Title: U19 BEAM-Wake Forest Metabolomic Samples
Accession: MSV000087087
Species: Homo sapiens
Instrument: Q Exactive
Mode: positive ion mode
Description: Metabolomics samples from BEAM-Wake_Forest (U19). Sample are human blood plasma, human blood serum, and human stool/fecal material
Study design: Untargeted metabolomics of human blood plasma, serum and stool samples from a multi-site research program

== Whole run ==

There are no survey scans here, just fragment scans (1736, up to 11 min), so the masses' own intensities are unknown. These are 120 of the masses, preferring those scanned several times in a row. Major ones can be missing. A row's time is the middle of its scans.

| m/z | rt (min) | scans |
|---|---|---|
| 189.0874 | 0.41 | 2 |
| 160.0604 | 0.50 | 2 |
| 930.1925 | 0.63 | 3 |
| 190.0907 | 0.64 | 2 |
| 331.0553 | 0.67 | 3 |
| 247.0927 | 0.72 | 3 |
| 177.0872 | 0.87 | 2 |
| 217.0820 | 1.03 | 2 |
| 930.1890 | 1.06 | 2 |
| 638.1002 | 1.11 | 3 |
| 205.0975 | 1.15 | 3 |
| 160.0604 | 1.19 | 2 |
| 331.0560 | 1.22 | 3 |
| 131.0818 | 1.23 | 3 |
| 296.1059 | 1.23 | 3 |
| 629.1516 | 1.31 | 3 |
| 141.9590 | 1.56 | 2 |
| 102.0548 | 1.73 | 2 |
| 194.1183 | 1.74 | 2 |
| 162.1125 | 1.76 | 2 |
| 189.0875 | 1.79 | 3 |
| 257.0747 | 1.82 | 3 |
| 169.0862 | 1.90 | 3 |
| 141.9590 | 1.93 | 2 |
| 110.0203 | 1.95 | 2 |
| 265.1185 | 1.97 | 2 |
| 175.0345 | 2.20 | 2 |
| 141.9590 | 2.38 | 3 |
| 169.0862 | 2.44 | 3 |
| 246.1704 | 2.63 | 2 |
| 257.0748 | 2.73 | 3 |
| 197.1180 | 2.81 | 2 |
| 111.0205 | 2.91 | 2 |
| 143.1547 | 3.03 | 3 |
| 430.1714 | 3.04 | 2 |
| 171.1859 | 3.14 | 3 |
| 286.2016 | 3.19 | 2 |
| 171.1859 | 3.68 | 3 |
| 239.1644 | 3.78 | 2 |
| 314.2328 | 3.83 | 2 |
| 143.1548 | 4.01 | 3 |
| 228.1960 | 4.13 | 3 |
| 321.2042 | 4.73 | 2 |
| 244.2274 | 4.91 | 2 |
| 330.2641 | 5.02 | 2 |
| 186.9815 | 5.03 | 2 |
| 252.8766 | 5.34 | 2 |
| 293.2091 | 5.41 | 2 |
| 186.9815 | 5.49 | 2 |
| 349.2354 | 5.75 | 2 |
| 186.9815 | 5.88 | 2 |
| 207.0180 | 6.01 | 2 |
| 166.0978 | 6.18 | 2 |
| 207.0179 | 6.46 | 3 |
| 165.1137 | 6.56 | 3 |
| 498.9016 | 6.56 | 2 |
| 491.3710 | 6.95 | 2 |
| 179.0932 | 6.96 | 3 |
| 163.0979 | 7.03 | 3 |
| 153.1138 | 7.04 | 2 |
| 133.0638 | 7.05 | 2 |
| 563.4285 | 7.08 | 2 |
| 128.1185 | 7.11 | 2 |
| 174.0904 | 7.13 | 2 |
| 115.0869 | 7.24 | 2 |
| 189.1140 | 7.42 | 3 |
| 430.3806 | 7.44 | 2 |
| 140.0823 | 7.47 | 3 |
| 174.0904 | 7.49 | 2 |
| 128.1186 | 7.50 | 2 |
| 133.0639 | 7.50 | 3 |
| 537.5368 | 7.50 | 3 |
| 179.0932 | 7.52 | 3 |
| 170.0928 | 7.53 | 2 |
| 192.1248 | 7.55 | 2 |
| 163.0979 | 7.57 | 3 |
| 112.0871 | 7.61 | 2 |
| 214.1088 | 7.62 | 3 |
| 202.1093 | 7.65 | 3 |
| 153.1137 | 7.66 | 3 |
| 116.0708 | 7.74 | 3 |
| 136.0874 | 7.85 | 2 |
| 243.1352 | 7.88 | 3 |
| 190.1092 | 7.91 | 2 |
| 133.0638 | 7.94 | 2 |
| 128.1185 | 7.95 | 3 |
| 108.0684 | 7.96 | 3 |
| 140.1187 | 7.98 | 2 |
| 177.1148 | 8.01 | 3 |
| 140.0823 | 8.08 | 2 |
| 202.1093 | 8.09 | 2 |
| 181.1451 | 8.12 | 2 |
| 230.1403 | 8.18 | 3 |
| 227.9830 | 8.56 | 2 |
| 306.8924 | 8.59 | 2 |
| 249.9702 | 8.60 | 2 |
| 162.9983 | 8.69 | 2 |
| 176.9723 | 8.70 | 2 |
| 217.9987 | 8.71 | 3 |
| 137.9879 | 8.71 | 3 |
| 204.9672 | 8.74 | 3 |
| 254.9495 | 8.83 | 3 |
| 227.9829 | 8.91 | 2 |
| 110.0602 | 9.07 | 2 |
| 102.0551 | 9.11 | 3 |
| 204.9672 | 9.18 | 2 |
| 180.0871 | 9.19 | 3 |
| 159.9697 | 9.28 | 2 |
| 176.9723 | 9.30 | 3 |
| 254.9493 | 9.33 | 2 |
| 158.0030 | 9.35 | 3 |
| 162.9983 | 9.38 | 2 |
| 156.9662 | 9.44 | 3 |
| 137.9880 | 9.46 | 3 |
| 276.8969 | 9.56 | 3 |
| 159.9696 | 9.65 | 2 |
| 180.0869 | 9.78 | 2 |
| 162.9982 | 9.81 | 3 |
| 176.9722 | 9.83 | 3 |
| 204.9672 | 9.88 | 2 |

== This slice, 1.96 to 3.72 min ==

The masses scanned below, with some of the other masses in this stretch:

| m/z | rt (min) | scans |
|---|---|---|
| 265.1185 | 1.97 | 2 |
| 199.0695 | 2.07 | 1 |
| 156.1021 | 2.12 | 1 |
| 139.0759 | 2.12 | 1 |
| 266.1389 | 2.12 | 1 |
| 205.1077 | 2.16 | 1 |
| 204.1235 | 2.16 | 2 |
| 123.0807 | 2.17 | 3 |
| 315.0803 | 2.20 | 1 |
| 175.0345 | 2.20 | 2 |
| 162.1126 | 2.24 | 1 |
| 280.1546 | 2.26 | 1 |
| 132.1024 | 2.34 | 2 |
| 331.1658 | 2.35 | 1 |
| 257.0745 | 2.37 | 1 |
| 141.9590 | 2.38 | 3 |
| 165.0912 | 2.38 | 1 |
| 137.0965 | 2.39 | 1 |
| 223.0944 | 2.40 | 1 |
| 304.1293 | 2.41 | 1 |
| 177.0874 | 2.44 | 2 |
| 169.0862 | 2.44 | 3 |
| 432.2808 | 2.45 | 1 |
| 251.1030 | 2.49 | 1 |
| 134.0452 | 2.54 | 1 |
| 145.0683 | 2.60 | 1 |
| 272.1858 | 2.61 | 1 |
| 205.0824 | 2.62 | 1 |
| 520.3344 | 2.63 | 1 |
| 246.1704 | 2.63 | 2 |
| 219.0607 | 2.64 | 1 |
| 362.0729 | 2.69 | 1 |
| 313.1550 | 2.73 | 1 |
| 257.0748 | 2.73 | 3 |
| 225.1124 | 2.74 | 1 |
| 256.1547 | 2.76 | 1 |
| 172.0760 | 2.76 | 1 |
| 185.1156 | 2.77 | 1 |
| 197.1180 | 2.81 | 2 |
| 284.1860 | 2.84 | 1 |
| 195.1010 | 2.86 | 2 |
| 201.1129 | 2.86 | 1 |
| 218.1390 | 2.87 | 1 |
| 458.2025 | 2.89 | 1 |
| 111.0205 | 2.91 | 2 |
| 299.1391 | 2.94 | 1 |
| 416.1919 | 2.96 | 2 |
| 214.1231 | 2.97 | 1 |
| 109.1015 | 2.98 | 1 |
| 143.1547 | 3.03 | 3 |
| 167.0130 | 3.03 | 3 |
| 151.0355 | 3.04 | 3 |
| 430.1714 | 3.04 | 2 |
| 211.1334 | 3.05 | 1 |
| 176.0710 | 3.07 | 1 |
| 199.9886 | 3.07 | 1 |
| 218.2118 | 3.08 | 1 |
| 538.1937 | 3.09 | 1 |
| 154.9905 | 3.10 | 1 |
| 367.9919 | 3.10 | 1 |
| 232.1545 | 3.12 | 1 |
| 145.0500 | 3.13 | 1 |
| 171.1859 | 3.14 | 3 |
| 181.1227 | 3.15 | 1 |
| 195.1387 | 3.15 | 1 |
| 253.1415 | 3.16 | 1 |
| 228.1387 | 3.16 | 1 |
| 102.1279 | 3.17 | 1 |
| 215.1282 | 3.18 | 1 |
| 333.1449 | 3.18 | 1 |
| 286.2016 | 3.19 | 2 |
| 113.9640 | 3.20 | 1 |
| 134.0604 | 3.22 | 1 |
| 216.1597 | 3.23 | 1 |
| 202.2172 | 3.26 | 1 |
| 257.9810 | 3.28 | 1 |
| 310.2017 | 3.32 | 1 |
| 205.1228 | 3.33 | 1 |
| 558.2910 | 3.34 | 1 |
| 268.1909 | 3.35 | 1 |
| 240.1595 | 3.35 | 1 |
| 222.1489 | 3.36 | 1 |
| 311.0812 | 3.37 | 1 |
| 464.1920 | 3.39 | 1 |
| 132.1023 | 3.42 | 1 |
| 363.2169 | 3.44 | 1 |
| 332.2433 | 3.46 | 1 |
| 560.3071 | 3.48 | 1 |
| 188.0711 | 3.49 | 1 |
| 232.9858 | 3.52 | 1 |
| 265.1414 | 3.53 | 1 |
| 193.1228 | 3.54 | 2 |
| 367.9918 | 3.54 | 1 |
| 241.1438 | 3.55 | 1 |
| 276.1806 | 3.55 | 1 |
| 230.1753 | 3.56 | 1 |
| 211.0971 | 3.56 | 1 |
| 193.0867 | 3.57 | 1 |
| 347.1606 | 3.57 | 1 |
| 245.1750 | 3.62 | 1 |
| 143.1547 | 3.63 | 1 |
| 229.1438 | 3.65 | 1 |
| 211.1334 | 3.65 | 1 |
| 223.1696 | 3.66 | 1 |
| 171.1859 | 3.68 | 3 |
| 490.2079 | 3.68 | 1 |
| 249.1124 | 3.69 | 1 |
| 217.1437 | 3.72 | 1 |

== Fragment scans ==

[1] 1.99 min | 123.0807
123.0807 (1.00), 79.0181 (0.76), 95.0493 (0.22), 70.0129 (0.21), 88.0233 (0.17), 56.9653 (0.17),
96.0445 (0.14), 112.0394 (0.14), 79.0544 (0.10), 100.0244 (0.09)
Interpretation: C8H11O+; most likely C8H10O as [M+H]+. No structure assigned. Estimated probability 0.93.
Peaks: m/z 123.0807 C8H11O+ precursor; m/z 95.0493 C6H7O+ (C2H4 lost); m/z 79.0544 C6H7+ (C2H4O lost); m/z 79.0181 C5H3O+ (C3H8 lost)

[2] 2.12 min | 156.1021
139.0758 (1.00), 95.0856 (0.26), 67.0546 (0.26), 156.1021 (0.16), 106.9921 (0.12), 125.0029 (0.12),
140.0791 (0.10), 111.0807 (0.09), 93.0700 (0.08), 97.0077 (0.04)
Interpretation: The ion is C8H14NO2+. Estimated probability 0.98.
Peaks: m/z 156.1021 C8H14NO2+ precursor; m/z 139.0758 C8H11O2+ (NH3 lost); m/z 111.0807 C7H11O+ (CH3NO lost); m/z 95.0856 C7H11+ (CH3NO2 lost); m/z 93.0700 C7H9+ (CH5NO2 lost); m/z 67.0546 C5H7+ (C3H7NO2 lost)

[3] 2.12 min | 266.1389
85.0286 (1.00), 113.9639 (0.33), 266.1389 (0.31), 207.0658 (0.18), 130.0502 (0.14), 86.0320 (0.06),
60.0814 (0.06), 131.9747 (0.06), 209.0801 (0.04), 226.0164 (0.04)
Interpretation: The ion is C14H20NO4+. Estimated probability 1.00.
Peaks: m/z 266.1389 C14H20NO4+ precursor; m/z 207.0658 C11H11O4+ (C3H9N lost); m/z 130.0502 C5H8NO3+; m/z 85.0286 C4H5O2+; m/z 60.0814 C3H10N+

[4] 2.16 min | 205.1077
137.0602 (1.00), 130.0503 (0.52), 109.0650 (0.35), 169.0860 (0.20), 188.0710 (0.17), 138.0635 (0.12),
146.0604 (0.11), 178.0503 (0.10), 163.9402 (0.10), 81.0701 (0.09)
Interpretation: C9H17O5+; most likely C9H16O5 as [M+H]+. No structure assigned. Estimated probability 0.96.
Peaks: m/z 169.0860 C9H13O3+ (2 H2O lost); m/z 137.0602 C8H9O2+; m/z 109.0650 C7H9O+; m/z 81.0701 C6H9+

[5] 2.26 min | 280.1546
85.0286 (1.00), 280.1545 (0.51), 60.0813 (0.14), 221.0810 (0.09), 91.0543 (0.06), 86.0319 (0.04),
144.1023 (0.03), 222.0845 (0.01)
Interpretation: C15H22NO4, seen as [M]+. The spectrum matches Phenylacetyl-carnitine, C[N+](C)(C)CC(CC(=O)O)OC(=O)Cc1ccccc1 (MSI level 2). A positional isomer or stereoisomer could give the same spectrum.
Peaks: m/z 280.1545 C15H22NO4+ precursor; m/z 221.0810 C12H13O4+ (*CC(CC(=O)O)OC(=O)Cc1ccccc1); m/z 144.1023 C7H14NO2+; m/z 91.0543 C7H7+ benzyl/tropylium; m/z 85.0286 C4H5O2+ acylcarnitine marker; m/z 60.0813 C3H10N+ protonated trimethylamine

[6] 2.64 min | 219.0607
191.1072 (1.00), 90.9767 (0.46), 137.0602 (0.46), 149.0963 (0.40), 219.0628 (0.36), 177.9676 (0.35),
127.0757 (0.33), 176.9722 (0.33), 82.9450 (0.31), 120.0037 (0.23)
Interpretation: Formula: undetermined. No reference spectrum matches.

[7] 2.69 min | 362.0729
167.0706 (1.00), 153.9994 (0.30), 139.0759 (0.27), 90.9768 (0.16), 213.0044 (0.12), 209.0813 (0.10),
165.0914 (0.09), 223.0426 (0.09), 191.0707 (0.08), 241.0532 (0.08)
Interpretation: Fragments with one fitting formula: 139.0759 C8H11O2+. Ranked ion formulas (unconfirmed): C15H18FKN3O2S+, score 0.47; C14H20NO6S2+, score 0.24. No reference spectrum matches.

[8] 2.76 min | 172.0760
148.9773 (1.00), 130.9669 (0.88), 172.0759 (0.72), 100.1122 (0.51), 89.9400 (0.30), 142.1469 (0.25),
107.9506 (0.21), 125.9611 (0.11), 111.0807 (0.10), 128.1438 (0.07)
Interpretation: Tentative composition C11H10NO+. This ion alone may not settle the call. Much of the strong signal is not assigned to this ion.

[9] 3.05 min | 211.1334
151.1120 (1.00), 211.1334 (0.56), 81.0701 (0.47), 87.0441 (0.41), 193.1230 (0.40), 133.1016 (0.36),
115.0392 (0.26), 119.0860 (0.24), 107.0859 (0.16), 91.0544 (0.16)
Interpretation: C12H19O3+; most likely C12H18O3 as [M+H]+. No structure assigned. Estimated probability 0.80.
Peaks: m/z 211.1334 C12H19O3+ precursor; m/z 193.1230 C12H17O2+ (H2O lost); m/z 151.1120 C10H15O+ (C2H4O2 lost); m/z 133.1016 C10H13+ (C2H6O3 lost); m/z 119.0860 C9H11+ (C3H8O3 lost); m/z 115.0392 C5H7O3+ (C7H12 lost); m/z 107.0859 C8H11+; m/z 91.0544 C7H7+; m/z 87.0441 C4H7O2+; m/z 81.0701 C6H9+

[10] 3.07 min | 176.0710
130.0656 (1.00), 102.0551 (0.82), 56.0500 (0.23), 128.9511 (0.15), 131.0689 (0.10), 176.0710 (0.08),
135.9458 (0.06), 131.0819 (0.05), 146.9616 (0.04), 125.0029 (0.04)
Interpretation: [M+H]+ of C10H9NO2, probably Indole-3-acetic acid, O=C(O)Cc1c[nH]c2ccccc12. Estimated probability 0.83. Class: Indoles and derivatives.
Peaks: m/z 176.0710 C10H10NO2+ precursor; m/z 130.0656 C9H8N+ indolylmethyl (quinolinium); m/z 56.0500 C3H6N+
Chance of each structure for C10H9NO2 [M+H]+: Indole-3-acetic acid, O=C(O)Cc1c[nH]c2ccccc12 0.83; other 0.17

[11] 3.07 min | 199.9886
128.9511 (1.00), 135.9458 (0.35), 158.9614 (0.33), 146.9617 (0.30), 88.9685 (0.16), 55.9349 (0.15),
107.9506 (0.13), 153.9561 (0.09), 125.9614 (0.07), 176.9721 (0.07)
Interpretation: Likely inorganic or metal-containing ion. Estimated probability 0.80.

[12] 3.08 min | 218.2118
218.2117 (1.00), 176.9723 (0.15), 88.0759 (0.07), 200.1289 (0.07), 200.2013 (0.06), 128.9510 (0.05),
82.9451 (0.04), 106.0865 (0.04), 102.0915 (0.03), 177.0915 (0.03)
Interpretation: The ion is C12H28NO2+.

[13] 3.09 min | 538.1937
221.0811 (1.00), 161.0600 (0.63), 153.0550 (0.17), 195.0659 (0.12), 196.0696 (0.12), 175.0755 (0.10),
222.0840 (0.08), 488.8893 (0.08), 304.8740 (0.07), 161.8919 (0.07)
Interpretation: Tentative composition C25H32NO12+. Estimated probability 0.58.
Peaks: m/z 221.0811 C12H13O4+; m/z 195.0659 C10H11O4+; m/z 175.0755 C11H11O2+; m/z 161.0600 C10H9O2+; m/z 153.0550 C8H9O3+

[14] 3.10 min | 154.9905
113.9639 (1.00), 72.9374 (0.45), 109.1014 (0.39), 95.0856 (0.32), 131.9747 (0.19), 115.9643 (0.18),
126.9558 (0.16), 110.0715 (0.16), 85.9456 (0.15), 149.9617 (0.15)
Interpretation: Probably not a sample metabolite as such: iron adduct ion, FeC4H7N2O+. Estimated probability 0.97.

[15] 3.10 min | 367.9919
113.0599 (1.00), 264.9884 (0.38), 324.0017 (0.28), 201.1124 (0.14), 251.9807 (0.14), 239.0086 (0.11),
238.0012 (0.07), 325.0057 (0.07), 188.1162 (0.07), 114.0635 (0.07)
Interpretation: Likely metal adduct ion. This scan alone may not settle the call. Estimated probability 0.77.

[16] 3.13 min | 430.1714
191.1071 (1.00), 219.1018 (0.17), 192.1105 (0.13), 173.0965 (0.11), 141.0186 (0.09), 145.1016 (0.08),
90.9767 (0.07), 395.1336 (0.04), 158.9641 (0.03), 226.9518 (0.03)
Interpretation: [M+NH4]+ of C19H24O10; a weak lead is CC(Cc1ccc(C(C)C(=O)OC2OC(C(=O)O)C(O)C(O)C2O)cc1)C(=O)O or something close to it. Estimated probability 0.50.
Peaks: m/z 395.1336 C19H23O9+ (H2O + NH3 lost); m/z 219.1018 C13H15O3+; m/z 191.1071 C12H15O2+; m/z 173.0965 C12H13O+; m/z 145.1016 C11H13+; m/z 141.0186 C6H5O4+
Chance of each structure for C19H24O10 [M+NH4]+: CC(Cc1ccc(C(C)C(=O)OC2OC(C(=O)O)C(O)C(O)C2O)cc1)C(=O)O 0.17; other 0.83

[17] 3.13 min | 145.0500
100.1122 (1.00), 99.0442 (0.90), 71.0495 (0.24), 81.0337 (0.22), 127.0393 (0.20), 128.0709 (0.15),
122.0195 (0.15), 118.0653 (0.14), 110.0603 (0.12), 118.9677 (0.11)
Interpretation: The ion is C6H9O4+. Much of the strong signal is not assigned to this ion.

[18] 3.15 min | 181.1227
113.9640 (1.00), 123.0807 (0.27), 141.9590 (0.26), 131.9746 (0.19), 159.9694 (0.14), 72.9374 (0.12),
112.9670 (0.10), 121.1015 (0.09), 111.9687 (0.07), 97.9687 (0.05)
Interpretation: The ion is C11H17O2+. This scan alone may not settle the call. Much of the strong signal is not assigned to this ion.

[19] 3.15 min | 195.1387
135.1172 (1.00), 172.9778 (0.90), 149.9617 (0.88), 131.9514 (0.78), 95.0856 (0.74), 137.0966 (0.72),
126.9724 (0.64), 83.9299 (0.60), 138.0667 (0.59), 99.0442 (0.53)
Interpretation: C12H19O2+; most likely C12H18O2 as [M+H]+. No structure assigned. Estimated probability 0.83.
Peaks: m/z 137.0966 C9H13O+ (C3H6O lost); m/z 135.1172 C10H15+ (C2H4O2 lost); m/z 99.0442 C5H7O2+ (C7H12 lost); m/z 95.0856 C7H11+

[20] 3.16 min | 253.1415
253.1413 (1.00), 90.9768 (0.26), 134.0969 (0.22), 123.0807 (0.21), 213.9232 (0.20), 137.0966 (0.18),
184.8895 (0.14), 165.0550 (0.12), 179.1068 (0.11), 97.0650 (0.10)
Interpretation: Tentative composition C12H22NaO4+. This ion alone may not settle the call.

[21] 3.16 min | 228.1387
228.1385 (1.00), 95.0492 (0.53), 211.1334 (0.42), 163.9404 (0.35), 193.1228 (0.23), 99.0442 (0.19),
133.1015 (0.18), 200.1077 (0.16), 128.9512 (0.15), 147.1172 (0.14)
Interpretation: Tentative composition C15H18NO+.

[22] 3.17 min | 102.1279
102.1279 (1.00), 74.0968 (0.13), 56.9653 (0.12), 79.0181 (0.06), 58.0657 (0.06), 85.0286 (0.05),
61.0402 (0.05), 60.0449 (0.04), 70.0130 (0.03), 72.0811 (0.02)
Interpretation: C6H16N+; most likely C6H15N as [M+H]+. No structure assigned.

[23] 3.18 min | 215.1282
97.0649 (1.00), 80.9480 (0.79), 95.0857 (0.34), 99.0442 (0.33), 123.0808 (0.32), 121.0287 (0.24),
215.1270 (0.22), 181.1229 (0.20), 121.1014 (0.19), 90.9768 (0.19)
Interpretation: Tentative composition C11H19O4+. Estimated probability 0.61.
Peaks: m/z 215.1270 C11H19O4+ precursor; m/z 123.0808 C8H11O+ (C3H8O3 lost); m/z 121.1014 C9H13+ (C2H6O4 lost); m/z 99.0442 C5H7O2+; m/z 97.0649 C6H9O+; m/z 95.0857 C7H11+

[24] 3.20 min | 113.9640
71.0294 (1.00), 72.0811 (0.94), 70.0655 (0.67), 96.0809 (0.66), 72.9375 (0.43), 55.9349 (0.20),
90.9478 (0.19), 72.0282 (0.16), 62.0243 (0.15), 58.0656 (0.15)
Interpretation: Probably not a sample metabolite as such: iron adduct ion, FeC2H4NO+. This scan alone may not settle the call. Estimated probability 0.95.

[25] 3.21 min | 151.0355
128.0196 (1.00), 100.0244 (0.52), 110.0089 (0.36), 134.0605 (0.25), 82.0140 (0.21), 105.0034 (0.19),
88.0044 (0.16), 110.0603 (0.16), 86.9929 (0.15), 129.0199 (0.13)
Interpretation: Probably not a sample metabolite as such: magnesium adduct ion, MgC5H7N2O2+. Estimated probability 0.79.

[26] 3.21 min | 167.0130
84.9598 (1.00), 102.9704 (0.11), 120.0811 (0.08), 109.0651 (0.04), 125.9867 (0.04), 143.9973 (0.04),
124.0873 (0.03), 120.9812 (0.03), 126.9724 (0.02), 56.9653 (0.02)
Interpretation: Probably not a sample metabolite as such: calcium adduct ion, CaC5H7N2O2+. Estimated probability 0.86.

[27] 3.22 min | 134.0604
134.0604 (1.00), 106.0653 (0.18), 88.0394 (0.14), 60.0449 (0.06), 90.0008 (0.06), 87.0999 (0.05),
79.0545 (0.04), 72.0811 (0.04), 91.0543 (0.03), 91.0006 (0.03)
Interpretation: C8H8NO+; most likely C8H7NO as [M+H]+. No structure assigned.

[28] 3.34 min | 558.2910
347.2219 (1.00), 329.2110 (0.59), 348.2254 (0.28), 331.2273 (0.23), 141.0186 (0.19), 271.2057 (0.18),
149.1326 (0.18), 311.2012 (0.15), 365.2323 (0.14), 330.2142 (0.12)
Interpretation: C27H44NO11+; most likely C27H40O11 as [M+NH4]+. No structure assigned. Estimated probability 0.93. Class: Steroids and steroid derivatives.
Peaks: m/z 365.2323 C21H33O5+; m/z 347.2219 C21H31O4+; m/z 331.2273 C21H31O3+; m/z 329.2110 C21H29O3+; m/z 271.2057 C19H27O+; m/z 149.1326 C11H17+; m/z 141.0186 C6H5O4+
Chance of each structure for C27H40O11 [M+NH4]+: CC12CCC(OC3OC(C(=O)O)C(O)C(O)C3O)CC1CCC1C2C(=O)CC2(C)C1CCC2(O)C(=O)CO 0.18; CC12CCC(O)CC1CCC1C2C(=O)CC2(C)C1CCC2(O)C(=O)COC1OC(C(=O)O)C(O)C(O)C1O 0.18; Tetrahydroaldosterone-3-glucuronide, CC12CCC(OC3OC(C(=O)O)C(O)C(O)C3O)CC1CCC1C2C2CC3(C(O)O2)C(C(=O)CO)CCC13 0.03; other 0.61

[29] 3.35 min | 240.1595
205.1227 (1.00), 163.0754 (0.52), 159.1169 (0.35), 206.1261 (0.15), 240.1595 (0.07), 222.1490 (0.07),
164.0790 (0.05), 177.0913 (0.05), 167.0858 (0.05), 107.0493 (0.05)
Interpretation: The ion is C13H22NO3+. Estimated probability 1.00. Class: Phenylpropanoic acids.
Peaks: m/z 240.1595 C13H22NO3+ precursor; m/z 222.1490 C13H20NO2+ (H2O lost); m/z 205.1227 C13H17O2+ (H2O + NH3 lost); m/z 177.0913 C11H13O2+; m/z 163.0754 C10H11O2+; m/z 159.1169 C12H15+; m/z 107.0493 C7H7O+

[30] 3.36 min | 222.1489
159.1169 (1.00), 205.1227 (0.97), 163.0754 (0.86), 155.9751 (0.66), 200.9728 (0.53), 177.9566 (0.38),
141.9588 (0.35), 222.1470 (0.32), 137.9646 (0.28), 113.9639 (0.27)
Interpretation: The ion is C13H20NO2+. Estimated probability 1.00.
Peaks: m/z 222.1470 C13H20NO2+ precursor; m/z 205.1227 C13H17O2+ (NH3 lost); m/z 163.0754 C10H11O2+ (C3H9N lost); m/z 159.1169 C12H15+ (CH5NO2 lost)

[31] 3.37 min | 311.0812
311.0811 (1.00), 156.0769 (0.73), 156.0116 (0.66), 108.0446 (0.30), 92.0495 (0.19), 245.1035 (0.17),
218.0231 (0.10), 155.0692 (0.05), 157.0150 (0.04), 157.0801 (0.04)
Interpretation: Level 2: Sulfadimethoxine | C12H14N4O4S | [M+H]+ | COc1cc(NS(=O)(=O)c2ccc(N)cc2)nc(OC)n1 Could also be Sulfadoxine (COc1ncnc(NS(=O)(=O)c2ccc(N)cc2)c1OC).
Peaks: m/z 311.0811 C12H15N4O4S+ precursor; m/z 245.1035 C12H13N4O2+ (H2O2S lost); m/z 218.0231 C6H8N3O4S+ (C6H7N lost); m/z 156.0769 C6H10N3O2+; m/z 156.0116 C6H6NO2S+; m/z 108.0446 C6H6NO+; m/z 92.0495 C6H6N+

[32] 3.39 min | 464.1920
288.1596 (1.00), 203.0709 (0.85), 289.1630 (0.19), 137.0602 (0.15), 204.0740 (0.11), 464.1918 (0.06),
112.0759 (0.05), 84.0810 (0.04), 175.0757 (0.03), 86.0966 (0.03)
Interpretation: C23H30NO9+; most likely C23H29NO9 as [M+H]+. No structure assigned. Estimated probability 0.98. Class: Organooxygen compounds.
Peaks: m/z 464.1918 C23H30NO9+ precursor; m/z 288.1596 C17H22NO3+; m/z 203.0709 C12H11O3+; m/z 137.0602 C8H9O2+; m/z 112.0759 C6H10NO+
Chance of each structure for C23H29NO9 [M+H]+: COc1cc(C=CC=CC(=O)N2CCCCC2)ccc1OC1OC(C(=O)O)C(O)C(O)C1O (in silico) 0.21; COc1ccc(C=CC=CC(=O)N2CCCCC2)cc1OC1OC(C(=O)O)C(O)C(O)C1O (in silico) 0.03; other 0.76

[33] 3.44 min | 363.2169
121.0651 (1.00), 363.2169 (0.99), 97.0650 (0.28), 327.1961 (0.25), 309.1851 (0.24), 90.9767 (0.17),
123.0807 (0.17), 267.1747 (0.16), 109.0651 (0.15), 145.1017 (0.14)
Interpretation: Level 2: Hydrocortisone | C21H30O5 | [M+H]+ | CC12CCC(=O)C=C1CCC1C2C(O)CC2(C)C1CCC2(O)C(=O)CO A positional isomer or stereoisomer could give the same spectrum. (Steroids and steroid derivatives).
Peaks: m/z 363.2169 C21H31O5+ precursor; m/z 327.1961 C21H27O3+ (2 H2O lost); m/z 309.1851 C21H25O2+ (3 H2O lost); m/z 267.1747 C19H23O+; m/z 145.1017 C11H13+; m/z 123.0807 C8H11O+; m/z 121.0651 C8H9O+; m/z 109.0651 C7H9O+; m/z 97.0650 C6H9O+

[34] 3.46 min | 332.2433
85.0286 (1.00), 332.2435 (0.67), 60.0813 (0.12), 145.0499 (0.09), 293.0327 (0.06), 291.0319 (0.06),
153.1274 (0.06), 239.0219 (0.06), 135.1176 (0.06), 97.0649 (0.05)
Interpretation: Level 3: CAR 10:0;O | C17H33NO5 | [M+H]+. The places of the oxygens and of any double bond are not determined.
Peaks: m/z 332.2435 C17H34NO5+ precursor; m/z 153.1274 C10H17O+; m/z 145.0499 C6H9O4+; m/z 135.1176 C10H15+; m/z 97.0649 C6H9O+; m/z 85.0286 C4H5O2+; m/z 60.0813 C3H10N+

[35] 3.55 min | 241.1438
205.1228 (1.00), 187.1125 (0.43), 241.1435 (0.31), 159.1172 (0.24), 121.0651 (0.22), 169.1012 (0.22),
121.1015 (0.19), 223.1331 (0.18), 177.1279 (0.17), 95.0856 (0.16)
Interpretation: C13H21O4+; most likely C13H20O4 as [M+H]+. No structure assigned. Estimated probability 0.77.
Peaks: m/z 241.1435 C13H21O4+ precursor; m/z 223.1331 C13H19O3+ (H2O lost); m/z 205.1228 C13H17O2+ (2 H2O lost); m/z 187.1125 C13H15O+ (3 H2O lost); m/z 177.1279 C12H17O+ (CH2O2 + H2O lost); m/z 169.1012 C13H13+; m/z 159.1172 C12H15+; m/z 121.1015 C9H13+; m/z 121.0651 C8H9O+; m/z 95.0856 C7H11+

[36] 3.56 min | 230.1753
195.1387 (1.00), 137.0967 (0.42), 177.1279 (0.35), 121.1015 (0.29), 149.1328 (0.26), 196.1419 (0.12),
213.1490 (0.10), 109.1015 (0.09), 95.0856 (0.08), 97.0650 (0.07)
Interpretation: C12H24NO3+; most likely C12H20O3 as [M+NH4]+. No structure assigned. Estimated probability 0.95. Class: Lactones.
Peaks: m/z 213.1490 C12H21O3+ (NH3 lost); m/z 195.1387 C12H19O2+ (H2O + NH3 lost); m/z 177.1279 C12H17O+ (2 H2O + NH3 lost); m/z 149.1328 C11H17+; m/z 137.0967 C9H13O+; m/z 121.1015 C9H13+; m/z 109.1015 C8H13+; m/z 97.0650 C6H9O+; m/z 95.0856 C7H11+

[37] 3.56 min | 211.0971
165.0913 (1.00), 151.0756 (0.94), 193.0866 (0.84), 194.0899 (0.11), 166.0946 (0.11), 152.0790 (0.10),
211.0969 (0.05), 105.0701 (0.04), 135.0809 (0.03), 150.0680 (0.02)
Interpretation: [M+H]+ of C11H14O4; a weak lead is 3-(3,5-dimethoxyphenyl)propanoic acid, COc1cc(CCC(=O)O)cc(OC)c1 or something close to it. Estimated probability 0.51. Class: Phenylpropanoic acids.
Peaks: m/z 211.0969 C11H15O4+ precursor; m/z 193.0866 C11H13O3+ (H2O lost); m/z 165.0913 C10H13O2+ (CH2O2 lost); m/z 151.0756 C9H11O2+ (C2H4O2 lost); m/z 105.0701 C8H9+
Chance of each structure for C11H14O4 [M+H]+: 3-(3,5-dimethoxyphenyl)propanoic acid, COc1cc(CCC(=O)O)cc(OC)c1 0.38; other 0.62

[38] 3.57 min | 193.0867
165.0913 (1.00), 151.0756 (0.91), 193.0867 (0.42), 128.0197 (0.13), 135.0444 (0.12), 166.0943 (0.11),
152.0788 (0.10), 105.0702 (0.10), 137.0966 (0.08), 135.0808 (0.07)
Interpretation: Elutes with scan 37, and the two masses fit one molecule, C11H14O4, as [M+H]+ there and [M+H-H2O]+ here. So this ion is probably C11H13O3+.
Peaks: m/z 193.0867 C11H13O3+ precursor; m/z 165.0913 C10H13O2+ (CO lost); m/z 151.0756 C9H11O2+ (C2H2O lost); m/z 137.0966 C9H13O+ (C2O2 lost); m/z 135.0808 C9H11O+ (C2H2O2 lost); m/z 135.0444 C8H7O2+ (C3H6O lost); m/z 105.0702 C8H9+ (C3H4O3 lost)
Chance of each structure for C11H14O4 [M+H-H2O]+: COc1ccc(CCC(=O)O)cc1OC 0.07; COc1ccc(OC)c(CCC(=O)O)c1 0.03; other 0.90

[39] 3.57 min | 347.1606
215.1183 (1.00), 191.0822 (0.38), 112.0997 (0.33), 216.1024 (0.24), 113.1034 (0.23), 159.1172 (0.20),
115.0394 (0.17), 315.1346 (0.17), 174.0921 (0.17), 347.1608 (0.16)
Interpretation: Tentative composition C18H23N2O5+. Estimated probability 0.86.
Peaks: m/z 347.1608 C18H23N2O5+ precursor; m/z 315.1346 C17H19N2O4+ (CH4O lost); m/z 216.1024 C13H14NO2+; m/z 215.1183 C13H15N2O+; m/z 191.0822 C10H11N2O2+; m/z 174.0921 C11H12NO+; m/z 159.1172 C12H15+; m/z 115.0394 C5H7O3+

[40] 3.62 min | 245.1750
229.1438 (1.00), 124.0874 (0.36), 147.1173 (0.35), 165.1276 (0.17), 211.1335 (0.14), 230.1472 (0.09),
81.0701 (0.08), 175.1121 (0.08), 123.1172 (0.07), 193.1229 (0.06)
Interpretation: C13H25O4+; most likely C13H24O4 as [M+H]+. No structure assigned. Estimated probability 0.98.
Peaks: m/z 229.1438 C12H21O4+ (CH4 lost); m/z 211.1335 C12H19O3+; m/z 193.1229 C12H17O2+; m/z 175.1121 C12H15O+; m/z 165.1276 C11H17O+; m/z 147.1173 C11H15+; m/z 123.1172 C9H15+; m/z 81.0701 C6H9+
Chance of each structure for C13H24O4 [M+H]+: Brassylic acid, O=C(O)CCCCCCCCCCCC(=O)O 0.20; other 0.80

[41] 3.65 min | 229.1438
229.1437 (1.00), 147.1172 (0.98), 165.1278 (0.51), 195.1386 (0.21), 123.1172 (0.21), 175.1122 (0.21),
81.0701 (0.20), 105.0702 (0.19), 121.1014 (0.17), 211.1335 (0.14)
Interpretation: [M+H]+ of C12H20O4. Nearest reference: FA 12:2;O2; the fit is partial.
Peaks: m/z 229.1437 C12H21O4+ precursor; m/z 175.1122 C12H15O+ (3 H2O lost); m/z 165.1278 C11H17O+ (CH2O2 + H2O lost); m/z 147.1172 C11H15+; m/z 123.1172 C9H15+; m/z 121.1014 C9H13+; m/z 105.0702 C8H9+; m/z 81.0701 C6H9+

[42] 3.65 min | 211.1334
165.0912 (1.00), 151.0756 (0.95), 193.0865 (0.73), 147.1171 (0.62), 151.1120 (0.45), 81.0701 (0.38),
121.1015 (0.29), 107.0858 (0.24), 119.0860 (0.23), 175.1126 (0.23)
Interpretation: Appears at about the same time as scan 41, and together they fit one molecule, C12H20O4, as [M+H]+ there and [M+H-H2O]+ here. So this ion is probably C12H19O3+.
Peaks: m/z 175.1126 C12H15O+ (2 H2O lost); m/z 165.0912 C10H13O2+ (C2H6O lost); m/z 151.1120 C10H15O+ (C2H4O2 lost); m/z 151.0756 C9H11O2+ (C3H8O lost); m/z 147.1171 C11H15+ (CH2O2 + H2O lost); m/z 121.1015 C9H13+ (C3H6O3 lost); m/z 119.0860 C9H11+ (C3H8O3 lost); m/z 107.0858 C8H11+; m/z 81.0701 C6H9+

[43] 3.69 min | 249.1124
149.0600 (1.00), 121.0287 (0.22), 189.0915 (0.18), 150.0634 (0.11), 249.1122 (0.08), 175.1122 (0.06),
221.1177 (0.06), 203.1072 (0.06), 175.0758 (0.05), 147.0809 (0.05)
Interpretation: The ion is C14H17O4+. Estimated probability 1.00.
Peaks: m/z 249.1122 C14H17O4+ precursor; m/z 221.1177 C13H17O3+ (CO lost); m/z 203.1072 C13H15O2+ (CH2O2 lost); m/z 189.0915 C12H13O2+ (C2H4O2 lost); m/z 175.1122 C12H15O+ (C2H2O3 lost); m/z 175.0758 C11H11O2+ (C3H6O2 lost); m/z 149.0600 C9H9O2+; m/z 147.0809 C10H11O+; m/z 121.0287 C7H5O2+

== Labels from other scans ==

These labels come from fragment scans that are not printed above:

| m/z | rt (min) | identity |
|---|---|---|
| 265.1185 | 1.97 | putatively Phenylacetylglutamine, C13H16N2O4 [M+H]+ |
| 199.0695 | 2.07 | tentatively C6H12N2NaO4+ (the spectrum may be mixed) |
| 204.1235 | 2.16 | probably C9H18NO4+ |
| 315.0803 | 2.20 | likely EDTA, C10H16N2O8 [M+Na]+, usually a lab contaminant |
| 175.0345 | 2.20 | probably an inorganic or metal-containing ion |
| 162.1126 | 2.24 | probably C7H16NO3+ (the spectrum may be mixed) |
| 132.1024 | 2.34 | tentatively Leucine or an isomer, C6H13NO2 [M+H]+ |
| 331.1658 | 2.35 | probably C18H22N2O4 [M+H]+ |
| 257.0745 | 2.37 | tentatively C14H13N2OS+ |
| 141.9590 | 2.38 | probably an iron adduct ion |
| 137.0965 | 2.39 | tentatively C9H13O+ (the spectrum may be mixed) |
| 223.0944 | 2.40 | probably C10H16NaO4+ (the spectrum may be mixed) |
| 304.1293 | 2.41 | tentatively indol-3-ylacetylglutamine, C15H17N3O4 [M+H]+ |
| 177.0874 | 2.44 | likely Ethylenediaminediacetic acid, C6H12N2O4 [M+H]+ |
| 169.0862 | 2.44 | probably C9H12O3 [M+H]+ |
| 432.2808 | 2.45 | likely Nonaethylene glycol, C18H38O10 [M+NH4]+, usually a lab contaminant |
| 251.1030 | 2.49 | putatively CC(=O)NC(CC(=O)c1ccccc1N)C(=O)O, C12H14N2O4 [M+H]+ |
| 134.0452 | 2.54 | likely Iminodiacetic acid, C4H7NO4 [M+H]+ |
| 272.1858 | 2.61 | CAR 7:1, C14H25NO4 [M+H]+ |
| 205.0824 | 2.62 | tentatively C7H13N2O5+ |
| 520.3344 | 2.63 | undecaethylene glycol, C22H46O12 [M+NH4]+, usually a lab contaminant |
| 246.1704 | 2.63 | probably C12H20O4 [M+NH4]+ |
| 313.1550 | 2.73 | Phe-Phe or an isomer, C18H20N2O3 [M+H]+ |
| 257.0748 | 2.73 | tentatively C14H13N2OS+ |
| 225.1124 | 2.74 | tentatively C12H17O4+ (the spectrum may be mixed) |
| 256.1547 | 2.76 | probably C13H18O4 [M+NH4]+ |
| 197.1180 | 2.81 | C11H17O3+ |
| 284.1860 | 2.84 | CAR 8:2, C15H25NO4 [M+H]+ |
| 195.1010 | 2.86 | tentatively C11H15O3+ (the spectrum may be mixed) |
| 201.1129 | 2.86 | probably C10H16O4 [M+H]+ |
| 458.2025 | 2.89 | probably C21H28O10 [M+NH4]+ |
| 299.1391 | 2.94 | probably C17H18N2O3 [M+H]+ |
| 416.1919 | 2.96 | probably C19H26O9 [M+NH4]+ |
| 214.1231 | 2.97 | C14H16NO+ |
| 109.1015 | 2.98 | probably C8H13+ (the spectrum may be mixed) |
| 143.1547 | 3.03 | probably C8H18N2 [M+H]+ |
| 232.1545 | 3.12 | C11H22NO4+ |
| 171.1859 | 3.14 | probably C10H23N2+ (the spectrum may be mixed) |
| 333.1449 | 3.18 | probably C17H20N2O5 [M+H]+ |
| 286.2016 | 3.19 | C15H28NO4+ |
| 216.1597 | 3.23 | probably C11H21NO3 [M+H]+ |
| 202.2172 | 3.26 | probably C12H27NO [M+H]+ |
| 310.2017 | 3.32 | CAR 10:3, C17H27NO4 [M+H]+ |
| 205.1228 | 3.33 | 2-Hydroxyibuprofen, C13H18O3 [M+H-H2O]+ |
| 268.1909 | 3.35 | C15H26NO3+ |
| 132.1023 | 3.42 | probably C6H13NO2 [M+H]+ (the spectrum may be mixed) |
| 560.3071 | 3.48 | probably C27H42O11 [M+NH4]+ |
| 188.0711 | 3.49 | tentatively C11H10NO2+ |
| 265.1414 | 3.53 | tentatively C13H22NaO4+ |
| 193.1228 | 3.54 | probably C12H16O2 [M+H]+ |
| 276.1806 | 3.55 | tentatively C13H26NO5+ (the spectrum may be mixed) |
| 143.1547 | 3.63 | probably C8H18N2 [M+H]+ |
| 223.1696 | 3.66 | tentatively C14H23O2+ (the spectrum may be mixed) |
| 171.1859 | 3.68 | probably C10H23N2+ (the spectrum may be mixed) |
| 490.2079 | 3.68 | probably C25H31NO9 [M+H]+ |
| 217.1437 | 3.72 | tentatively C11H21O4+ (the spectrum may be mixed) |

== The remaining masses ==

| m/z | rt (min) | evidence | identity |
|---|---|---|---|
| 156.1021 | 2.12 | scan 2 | C8H14NO2+ |
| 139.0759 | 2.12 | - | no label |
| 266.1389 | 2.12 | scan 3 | C14H20NO4+ |
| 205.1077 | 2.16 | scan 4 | probably C9H16O5 [M+H]+ |
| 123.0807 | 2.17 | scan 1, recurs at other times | probably C8H10O [M+H]+ (perhaps background, or a peak's tail) |
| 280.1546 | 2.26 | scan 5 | putatively Phenylacetyl-carnitine, C15H22NO4 [M]+ |
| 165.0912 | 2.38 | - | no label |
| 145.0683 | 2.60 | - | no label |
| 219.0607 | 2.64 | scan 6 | no label |
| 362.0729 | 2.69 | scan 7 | no label |
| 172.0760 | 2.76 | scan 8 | tentatively C11H10NO+ (the spectrum may be mixed) |
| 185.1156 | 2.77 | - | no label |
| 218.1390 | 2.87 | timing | probably [M+NH4]+ of the molecule that gives 201.1129 (C10H16O4) |
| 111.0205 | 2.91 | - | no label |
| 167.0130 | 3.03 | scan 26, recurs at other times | probably a calcium adduct ion (perhaps background, or a peak's tail) |
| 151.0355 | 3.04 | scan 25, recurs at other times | probably a magnesium adduct ion (perhaps background, or a peak's tail) |
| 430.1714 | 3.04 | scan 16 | tentatively CC(Cc1ccc(C(C)C(=O)OC2OC(C(=O)O)C(O)C(O)C2O)cc1)C(=O)O or an isomer, C19H24O10 [M+NH4]+ |
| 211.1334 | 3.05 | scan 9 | probably C12H18O3 [M+H]+ |
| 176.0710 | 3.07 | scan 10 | likely Indole-3-acetic acid, C10H9NO2 [M+H]+ |
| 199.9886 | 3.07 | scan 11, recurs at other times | probably an inorganic or metal-containing ion (perhaps background, or a peak's tail) |
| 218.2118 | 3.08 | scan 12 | probably C12H28NO2+ |
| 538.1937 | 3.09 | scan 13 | tentatively C25H32NO12+ |
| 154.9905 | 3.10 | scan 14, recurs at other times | probably an iron adduct ion (perhaps background, or a peak's tail) |
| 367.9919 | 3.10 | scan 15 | probably a metal adduct ion |
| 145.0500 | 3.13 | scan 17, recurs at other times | probably C6H9O4+ (the spectrum may be mixed) (perhaps background, or a peak's tail) |
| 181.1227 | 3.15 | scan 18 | probably C11H17O2+ (the spectrum may be mixed) |
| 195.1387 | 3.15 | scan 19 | probably C12H18O2 [M+H]+ |
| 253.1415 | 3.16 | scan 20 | tentatively C12H22NaO4+ |
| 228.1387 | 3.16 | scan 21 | tentatively C15H18NO+ |
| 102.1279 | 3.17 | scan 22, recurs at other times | probably C6H15N [M+H]+ (perhaps background, or a peak's tail) |
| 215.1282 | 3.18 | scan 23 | tentatively C11H19O4+ |
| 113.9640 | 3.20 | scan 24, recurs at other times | probably an iron adduct ion (perhaps background, or a peak's tail) |
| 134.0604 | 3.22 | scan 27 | probably C8H7NO [M+H]+ |
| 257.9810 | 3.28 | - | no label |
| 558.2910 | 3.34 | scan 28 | probably C27H40O11 [M+NH4]+ |
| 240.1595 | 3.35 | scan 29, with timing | probably [M+NH4]+ of the molecule that gives 205.1228 (2-Hydroxyibuprofen) |
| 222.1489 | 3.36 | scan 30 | C13H20NO2+ |
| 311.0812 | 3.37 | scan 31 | putatively Sulfadimethoxine or an isomer, C12H14N4O4S [M+H]+, often an added standard |
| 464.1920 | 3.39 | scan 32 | probably C23H29NO9 [M+H]+ |
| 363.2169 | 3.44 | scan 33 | putatively Hydrocortisone, C21H30O5 [M+H]+ |
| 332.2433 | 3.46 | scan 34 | CAR 10:0;O, C17H33NO5 [M+H]+ |
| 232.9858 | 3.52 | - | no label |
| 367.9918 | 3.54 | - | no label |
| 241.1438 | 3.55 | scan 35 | probably C13H20O4 [M+H]+ |
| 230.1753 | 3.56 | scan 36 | probably C12H20O3 [M+NH4]+ |
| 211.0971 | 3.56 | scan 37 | tentatively 3-(3,5-dimethoxyphenyl)propanoic acid or an isomer, C11H14O4 [M+H]+ |
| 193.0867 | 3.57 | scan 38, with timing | probably [M+H-H2O]+ of the molecule that gives 211.0971 (tentatively 3-(3,5-dimethoxyphenyl)propanoic acid or an isomer) |
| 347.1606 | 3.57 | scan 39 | tentatively C18H23N2O5+ |
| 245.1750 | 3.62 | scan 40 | probably C13H24O4 [M+H]+ |
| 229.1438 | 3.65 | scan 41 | tentatively FA 12:2;O2 or an isomer, C12H20O4 [M+H]+ |
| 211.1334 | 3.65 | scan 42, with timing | probably [M+H-H2O]+ of the molecule that gives 229.1438 (tentatively FA 12:2;O2 or an isomer) |
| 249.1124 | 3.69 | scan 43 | C14H17O4+ |

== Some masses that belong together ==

- At 2.86 min, 2 masses probably come from one molecule, C10H16O4: 201.1129 [M+H]+ and 218.1390 [M+NH4]+.
- At 3.33 min, 2 masses probably come from one molecule, 2-Hydroxyibuprofen (C13H18O3): 205.1228 [M+H-H2O]+ and 240.1595 [M+NH4]+.
- At 3.56 min, 2 masses probably come from one molecule, tentatively 3-(3,5-dimethoxyphenyl)propanoic acid or an isomer (C11H14O4): 211.0971 [M+H]+ and 193.0867 [M+H-H2O]+.
- At 3.65 min, 2 masses probably come from one molecule, tentatively FA 12:2;O2 or an isomer (C12H20O4): 229.1438 [M+H]+ and 211.1334 [M+H-H2O]+.